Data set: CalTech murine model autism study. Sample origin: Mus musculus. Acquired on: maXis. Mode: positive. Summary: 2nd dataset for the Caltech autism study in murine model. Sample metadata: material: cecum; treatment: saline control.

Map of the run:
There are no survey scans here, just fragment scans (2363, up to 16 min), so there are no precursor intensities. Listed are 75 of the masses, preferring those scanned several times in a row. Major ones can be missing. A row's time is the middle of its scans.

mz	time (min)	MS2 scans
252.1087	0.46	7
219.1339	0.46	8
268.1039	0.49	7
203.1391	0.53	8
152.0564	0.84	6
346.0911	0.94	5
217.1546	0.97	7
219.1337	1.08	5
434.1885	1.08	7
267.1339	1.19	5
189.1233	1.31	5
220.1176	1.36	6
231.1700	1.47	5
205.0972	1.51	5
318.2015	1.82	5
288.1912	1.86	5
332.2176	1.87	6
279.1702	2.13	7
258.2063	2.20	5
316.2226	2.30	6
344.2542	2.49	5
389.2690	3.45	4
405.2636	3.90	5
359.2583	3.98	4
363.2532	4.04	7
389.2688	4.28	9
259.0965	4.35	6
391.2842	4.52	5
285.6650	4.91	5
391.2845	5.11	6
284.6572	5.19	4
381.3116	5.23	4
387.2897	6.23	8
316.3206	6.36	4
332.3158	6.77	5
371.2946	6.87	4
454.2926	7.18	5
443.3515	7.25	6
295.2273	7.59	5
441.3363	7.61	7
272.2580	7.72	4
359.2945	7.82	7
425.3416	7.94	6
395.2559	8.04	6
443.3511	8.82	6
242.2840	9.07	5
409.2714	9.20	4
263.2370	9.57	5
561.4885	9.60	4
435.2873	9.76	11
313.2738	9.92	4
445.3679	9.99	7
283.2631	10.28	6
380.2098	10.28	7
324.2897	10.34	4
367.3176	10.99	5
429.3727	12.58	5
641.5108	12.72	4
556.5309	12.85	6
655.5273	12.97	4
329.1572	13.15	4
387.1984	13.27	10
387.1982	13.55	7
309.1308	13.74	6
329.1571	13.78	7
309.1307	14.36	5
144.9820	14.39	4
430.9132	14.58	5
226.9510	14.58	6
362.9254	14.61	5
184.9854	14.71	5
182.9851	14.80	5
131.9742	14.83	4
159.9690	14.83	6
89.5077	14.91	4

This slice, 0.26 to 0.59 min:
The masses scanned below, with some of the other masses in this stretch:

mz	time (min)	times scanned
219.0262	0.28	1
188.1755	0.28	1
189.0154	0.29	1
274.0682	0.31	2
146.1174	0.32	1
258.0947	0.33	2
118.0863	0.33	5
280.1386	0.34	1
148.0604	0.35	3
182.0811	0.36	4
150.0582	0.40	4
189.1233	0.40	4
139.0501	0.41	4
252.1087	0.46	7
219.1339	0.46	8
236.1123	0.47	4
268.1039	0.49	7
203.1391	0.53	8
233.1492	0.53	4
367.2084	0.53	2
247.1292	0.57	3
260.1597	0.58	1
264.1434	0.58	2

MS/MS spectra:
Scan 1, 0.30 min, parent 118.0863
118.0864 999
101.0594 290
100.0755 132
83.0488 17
Composition C5H12NO2+; not identified further.
Assigned peaks:
118.0864 C5H12NO2+ precursor
101.0594 C5H9O2+
100.0755 C5H10NO+
83.0488 C5H7O+

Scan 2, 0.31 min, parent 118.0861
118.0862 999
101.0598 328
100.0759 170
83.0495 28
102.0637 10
Composition C5H12NO2+; not identified further.
Assigned peaks:
118.0862 C5H12NO2+ precursor
101.0598 C5H9O2+
100.0759 C5H10NO+
83.0495 C5H7O+

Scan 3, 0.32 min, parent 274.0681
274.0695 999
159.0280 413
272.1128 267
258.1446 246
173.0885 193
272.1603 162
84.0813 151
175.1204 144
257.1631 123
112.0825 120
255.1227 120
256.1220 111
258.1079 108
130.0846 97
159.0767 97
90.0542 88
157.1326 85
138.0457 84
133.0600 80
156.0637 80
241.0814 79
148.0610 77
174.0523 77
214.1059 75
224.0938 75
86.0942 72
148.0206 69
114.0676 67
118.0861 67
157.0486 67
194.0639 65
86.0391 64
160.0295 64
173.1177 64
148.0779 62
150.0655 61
By mass alone: 159.0767 C6H11N2O3+, 150.0655 C7H8N3O+, 118.0861 C5H12NO2+, 84.0813 C5H10N+. Possible markers: 84.0813 (lysine or pipecolate immonium).

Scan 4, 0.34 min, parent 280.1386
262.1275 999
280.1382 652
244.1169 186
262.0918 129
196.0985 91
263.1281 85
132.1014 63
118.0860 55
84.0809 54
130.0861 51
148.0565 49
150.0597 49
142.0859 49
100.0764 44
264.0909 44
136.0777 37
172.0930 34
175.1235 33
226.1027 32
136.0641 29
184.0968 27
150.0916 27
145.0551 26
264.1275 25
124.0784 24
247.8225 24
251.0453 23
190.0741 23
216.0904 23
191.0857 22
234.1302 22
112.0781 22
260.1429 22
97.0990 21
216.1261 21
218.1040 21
Likely formula C11H21NO7 ([M+H]+, ion C11H22NO7+). Likely class: Carboxylic acids and derivatives.
Chance of each structure for C11H21NO7 [M+H]+:
N-(1-Deoxy-1-fructosyl)valine, CC(C)C(NCC1(O)OC(CO)C(O)C1O)C(=O)O: 0.22
CC(C)C(NCC(=O)C(O)C(O)C(O)CO)C(=O)O: 0.12
N-(1-deoxy-fructopyranos-1-yl)-valine betaine, CC(C)C(NCC1(O)OCC(O)C(O)C1O)C(=O)O: 0.09
CC(C)C(NC(C=O)C(O)C(O)C(O)CO)C(=O)O: 0.07
not listed: 0.50
Assigned peaks:
280.1382 C11H22NO7+ precursor
262.1275 C11H20NO6+
244.1169 C11H18NO5+
142.0859 C7H12NO2+
132.1014 C6H14NO2+
130.0861 C6H12NO2+
118.0860 C5H12NO2+
100.0764 C5H10NO+
84.0809 C5H10N+

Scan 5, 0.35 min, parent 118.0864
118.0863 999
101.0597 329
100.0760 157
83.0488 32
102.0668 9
Composition C5H12NO2+; not identified further.
Assigned peaks:
118.0863 C5H12NO2+ precursor
101.0597 C5H9O2+
100.0760 C5H10NO+
83.0488 C5H7O+

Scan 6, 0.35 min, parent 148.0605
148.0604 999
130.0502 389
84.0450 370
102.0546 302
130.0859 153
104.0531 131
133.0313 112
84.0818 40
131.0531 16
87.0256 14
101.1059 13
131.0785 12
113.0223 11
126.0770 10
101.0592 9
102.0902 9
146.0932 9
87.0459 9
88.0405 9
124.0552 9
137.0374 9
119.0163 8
glutamic acid, NC(CCC(=O)O)C(=O)O; C5H9NO4, [M+H]+. No standard was run. Likely class: Carboxylic acids and derivatives.
Chance of each structure for C5H9NO4 [M+H]+:
glutamic acid, NC(CCC(=O)O)C(=O)O: 0.94
not listed: 0.06
Assigned peaks:
148.0604 C5H10NO4+ precursor
130.0502 C5H8NO3+
102.0546 C4H8NO2+
84.0450 C4H6NO+

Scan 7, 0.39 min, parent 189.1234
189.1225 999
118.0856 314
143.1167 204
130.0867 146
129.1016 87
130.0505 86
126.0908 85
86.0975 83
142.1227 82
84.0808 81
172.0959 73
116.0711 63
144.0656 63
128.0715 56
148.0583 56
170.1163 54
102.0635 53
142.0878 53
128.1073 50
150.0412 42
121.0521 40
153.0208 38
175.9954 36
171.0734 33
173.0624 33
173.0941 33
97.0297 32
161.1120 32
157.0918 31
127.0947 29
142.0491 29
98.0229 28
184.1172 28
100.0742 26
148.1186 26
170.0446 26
Likely formula C8H16N2O3 ([M+H]+, ion C8H17N2O3+). Likely class: Carboxylic acids and derivatives.
Chance of each structure for C8H16N2O3 [M+H]+:
2-(3-aminopropanoylamino)-3-methylbutanoic acid, CC(C)C(NC(=O)CCN)C(=O)O: 0.07
Ala-Val, CC(N)C(=O)NC(C(=O)O)C(C)C: 0.04
not listed: 0.89
Assigned peaks:
189.1225 C8H17N2O3+ precursor
172.0959 C8H14NO3+
144.0656 C6H10NO3+
130.0867 C6H12NO2+
130.0505 C5H8NO3+
129.1016 C6H13N2O+
128.1073 C7H14NO+
126.0908 C7H12NO+
121.0521 C7H7NO+•
118.0856 C5H12NO2+
116.0711 C5H10NO2+
98.0229 C4H4NO2+
84.0808 C5H10N+

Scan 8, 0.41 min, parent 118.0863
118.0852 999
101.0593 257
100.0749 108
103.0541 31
Composition C5H12NO2+; not identified further.
Assigned peaks:
118.0852 C5H12NO2+ precursor
101.0593 C5H9O2+
100.0749 C5H10NO+

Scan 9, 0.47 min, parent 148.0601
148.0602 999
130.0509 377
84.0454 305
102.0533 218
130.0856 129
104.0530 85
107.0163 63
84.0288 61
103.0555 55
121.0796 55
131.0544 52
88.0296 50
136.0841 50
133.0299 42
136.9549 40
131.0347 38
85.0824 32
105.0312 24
Composition C5H10NO4+; not identified further. A better scan would help confirm this.

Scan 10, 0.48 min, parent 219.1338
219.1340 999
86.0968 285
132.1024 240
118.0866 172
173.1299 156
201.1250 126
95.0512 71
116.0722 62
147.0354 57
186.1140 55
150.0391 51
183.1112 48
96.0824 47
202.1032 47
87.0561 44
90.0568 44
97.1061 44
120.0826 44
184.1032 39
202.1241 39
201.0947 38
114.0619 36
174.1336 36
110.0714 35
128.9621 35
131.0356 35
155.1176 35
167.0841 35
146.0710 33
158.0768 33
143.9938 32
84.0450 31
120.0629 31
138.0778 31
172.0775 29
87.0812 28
Likely formula C9H18N2O4 ([M+H]+, ion C9H19N2O4+).

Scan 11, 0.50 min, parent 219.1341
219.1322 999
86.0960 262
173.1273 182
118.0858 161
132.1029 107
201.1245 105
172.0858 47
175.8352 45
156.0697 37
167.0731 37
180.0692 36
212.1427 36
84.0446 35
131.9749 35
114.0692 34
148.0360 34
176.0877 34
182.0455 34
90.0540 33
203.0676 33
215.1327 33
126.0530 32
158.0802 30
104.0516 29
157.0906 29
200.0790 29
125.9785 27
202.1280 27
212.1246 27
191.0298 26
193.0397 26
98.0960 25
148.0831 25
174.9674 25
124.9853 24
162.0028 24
Likely formula C9H18N2O4 ([M+H]+, ion C9H19N2O4+).

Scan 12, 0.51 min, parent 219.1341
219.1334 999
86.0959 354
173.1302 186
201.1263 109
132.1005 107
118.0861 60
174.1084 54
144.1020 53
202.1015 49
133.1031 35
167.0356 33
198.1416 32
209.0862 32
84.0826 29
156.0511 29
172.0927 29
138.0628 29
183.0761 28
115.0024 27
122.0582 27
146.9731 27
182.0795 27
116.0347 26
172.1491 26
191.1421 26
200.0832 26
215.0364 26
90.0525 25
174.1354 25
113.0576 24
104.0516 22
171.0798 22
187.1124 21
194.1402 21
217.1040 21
Likely formula C9H18N2O4 ([M+H]+, ion C9H19N2O4+).

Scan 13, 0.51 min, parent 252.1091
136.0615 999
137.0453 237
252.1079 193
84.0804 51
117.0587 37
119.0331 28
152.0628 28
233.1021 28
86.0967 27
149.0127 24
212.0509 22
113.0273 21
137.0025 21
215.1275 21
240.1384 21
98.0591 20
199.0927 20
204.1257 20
[M+H]+ of C10H13N5O3; best candidate, uncertain: Deoxyadenosine, Nc1ncnc2c1ncn2C1CC(O)C(CO)O1.
Chance of each structure for C10H13N5O3 [M+H]+:
Deoxyadenosine, Nc1ncnc2c1ncn2C1CC(O)C(CO)O1: 0.57
5'-deoxyadenosine, CC1OC(n2cnc3c(N)ncnc32)C(O)C1O: 0.04
cordycepin, Nc1ncnc2c1ncn2C1OC(CO)CC1O: 0.04
not listed: 0.35
Assigned peaks:
252.1079 C10H14N5O3+ precursor
137.0453 C5H5N4O+
136.0615 C5H6N5+
84.0804 C5H10N+

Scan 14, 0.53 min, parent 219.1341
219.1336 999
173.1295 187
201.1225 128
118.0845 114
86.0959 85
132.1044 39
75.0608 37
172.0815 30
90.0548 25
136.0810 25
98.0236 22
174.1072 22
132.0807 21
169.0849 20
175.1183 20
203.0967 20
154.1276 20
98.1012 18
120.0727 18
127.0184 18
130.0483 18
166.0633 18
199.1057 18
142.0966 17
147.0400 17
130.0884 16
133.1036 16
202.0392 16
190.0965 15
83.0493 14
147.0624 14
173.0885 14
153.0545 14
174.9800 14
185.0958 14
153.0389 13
Likely formula C9H18N2O4 ([M+H]+, ion C9H19N2O4+).

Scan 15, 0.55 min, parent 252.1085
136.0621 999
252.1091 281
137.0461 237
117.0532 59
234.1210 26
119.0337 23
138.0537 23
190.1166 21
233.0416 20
[M+H]+ of C10H13N5O3; best candidate, uncertain: Deoxyadenosine, Nc1ncnc2c1ncn2C1CC(O)C(CO)O1.
Chance of each structure for C10H13N5O3 [M+H]+:
Deoxyadenosine, Nc1ncnc2c1ncn2C1CC(O)C(CO)O1: 0.52
cordycepin, Nc1ncnc2c1ncn2C1OC(CO)CC1O: 0.10
5'-deoxyadenosine, CC1OC(n2cnc3c(N)ncnc32)C(O)C1O: 0.07
not listed: 0.31
Assigned peaks:
252.1091 C10H14N5O3+ precursor
137.0461 C5H5N4O+
136.0621 C5H6N5+

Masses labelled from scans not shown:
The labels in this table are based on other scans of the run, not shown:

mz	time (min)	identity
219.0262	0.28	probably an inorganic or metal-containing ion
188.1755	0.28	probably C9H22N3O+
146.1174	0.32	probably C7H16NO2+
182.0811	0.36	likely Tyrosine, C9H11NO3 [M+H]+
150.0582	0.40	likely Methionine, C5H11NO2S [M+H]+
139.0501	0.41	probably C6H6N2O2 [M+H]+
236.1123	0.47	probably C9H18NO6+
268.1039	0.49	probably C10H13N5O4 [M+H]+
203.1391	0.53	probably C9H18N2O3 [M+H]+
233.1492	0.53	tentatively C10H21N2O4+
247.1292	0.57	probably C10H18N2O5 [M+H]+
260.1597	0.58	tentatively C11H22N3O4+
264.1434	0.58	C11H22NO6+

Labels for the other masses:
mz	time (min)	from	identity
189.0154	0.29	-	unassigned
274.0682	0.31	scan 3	unassigned
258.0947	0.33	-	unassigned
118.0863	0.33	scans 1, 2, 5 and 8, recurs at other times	C5H12NO2+ (perhaps background, or a peak's tail)
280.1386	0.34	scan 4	probably C11H21NO7 [M+H]+
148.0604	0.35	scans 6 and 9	glutamic acid, C5H9NO4 [M+H]+
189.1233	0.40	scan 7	probably C8H16N2O3 [M+H]+
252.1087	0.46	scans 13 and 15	tentatively Deoxyadenosine, C10H13N5O3 [M+H]+
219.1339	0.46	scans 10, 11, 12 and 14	probably C9H18N2O4 [M+H]+
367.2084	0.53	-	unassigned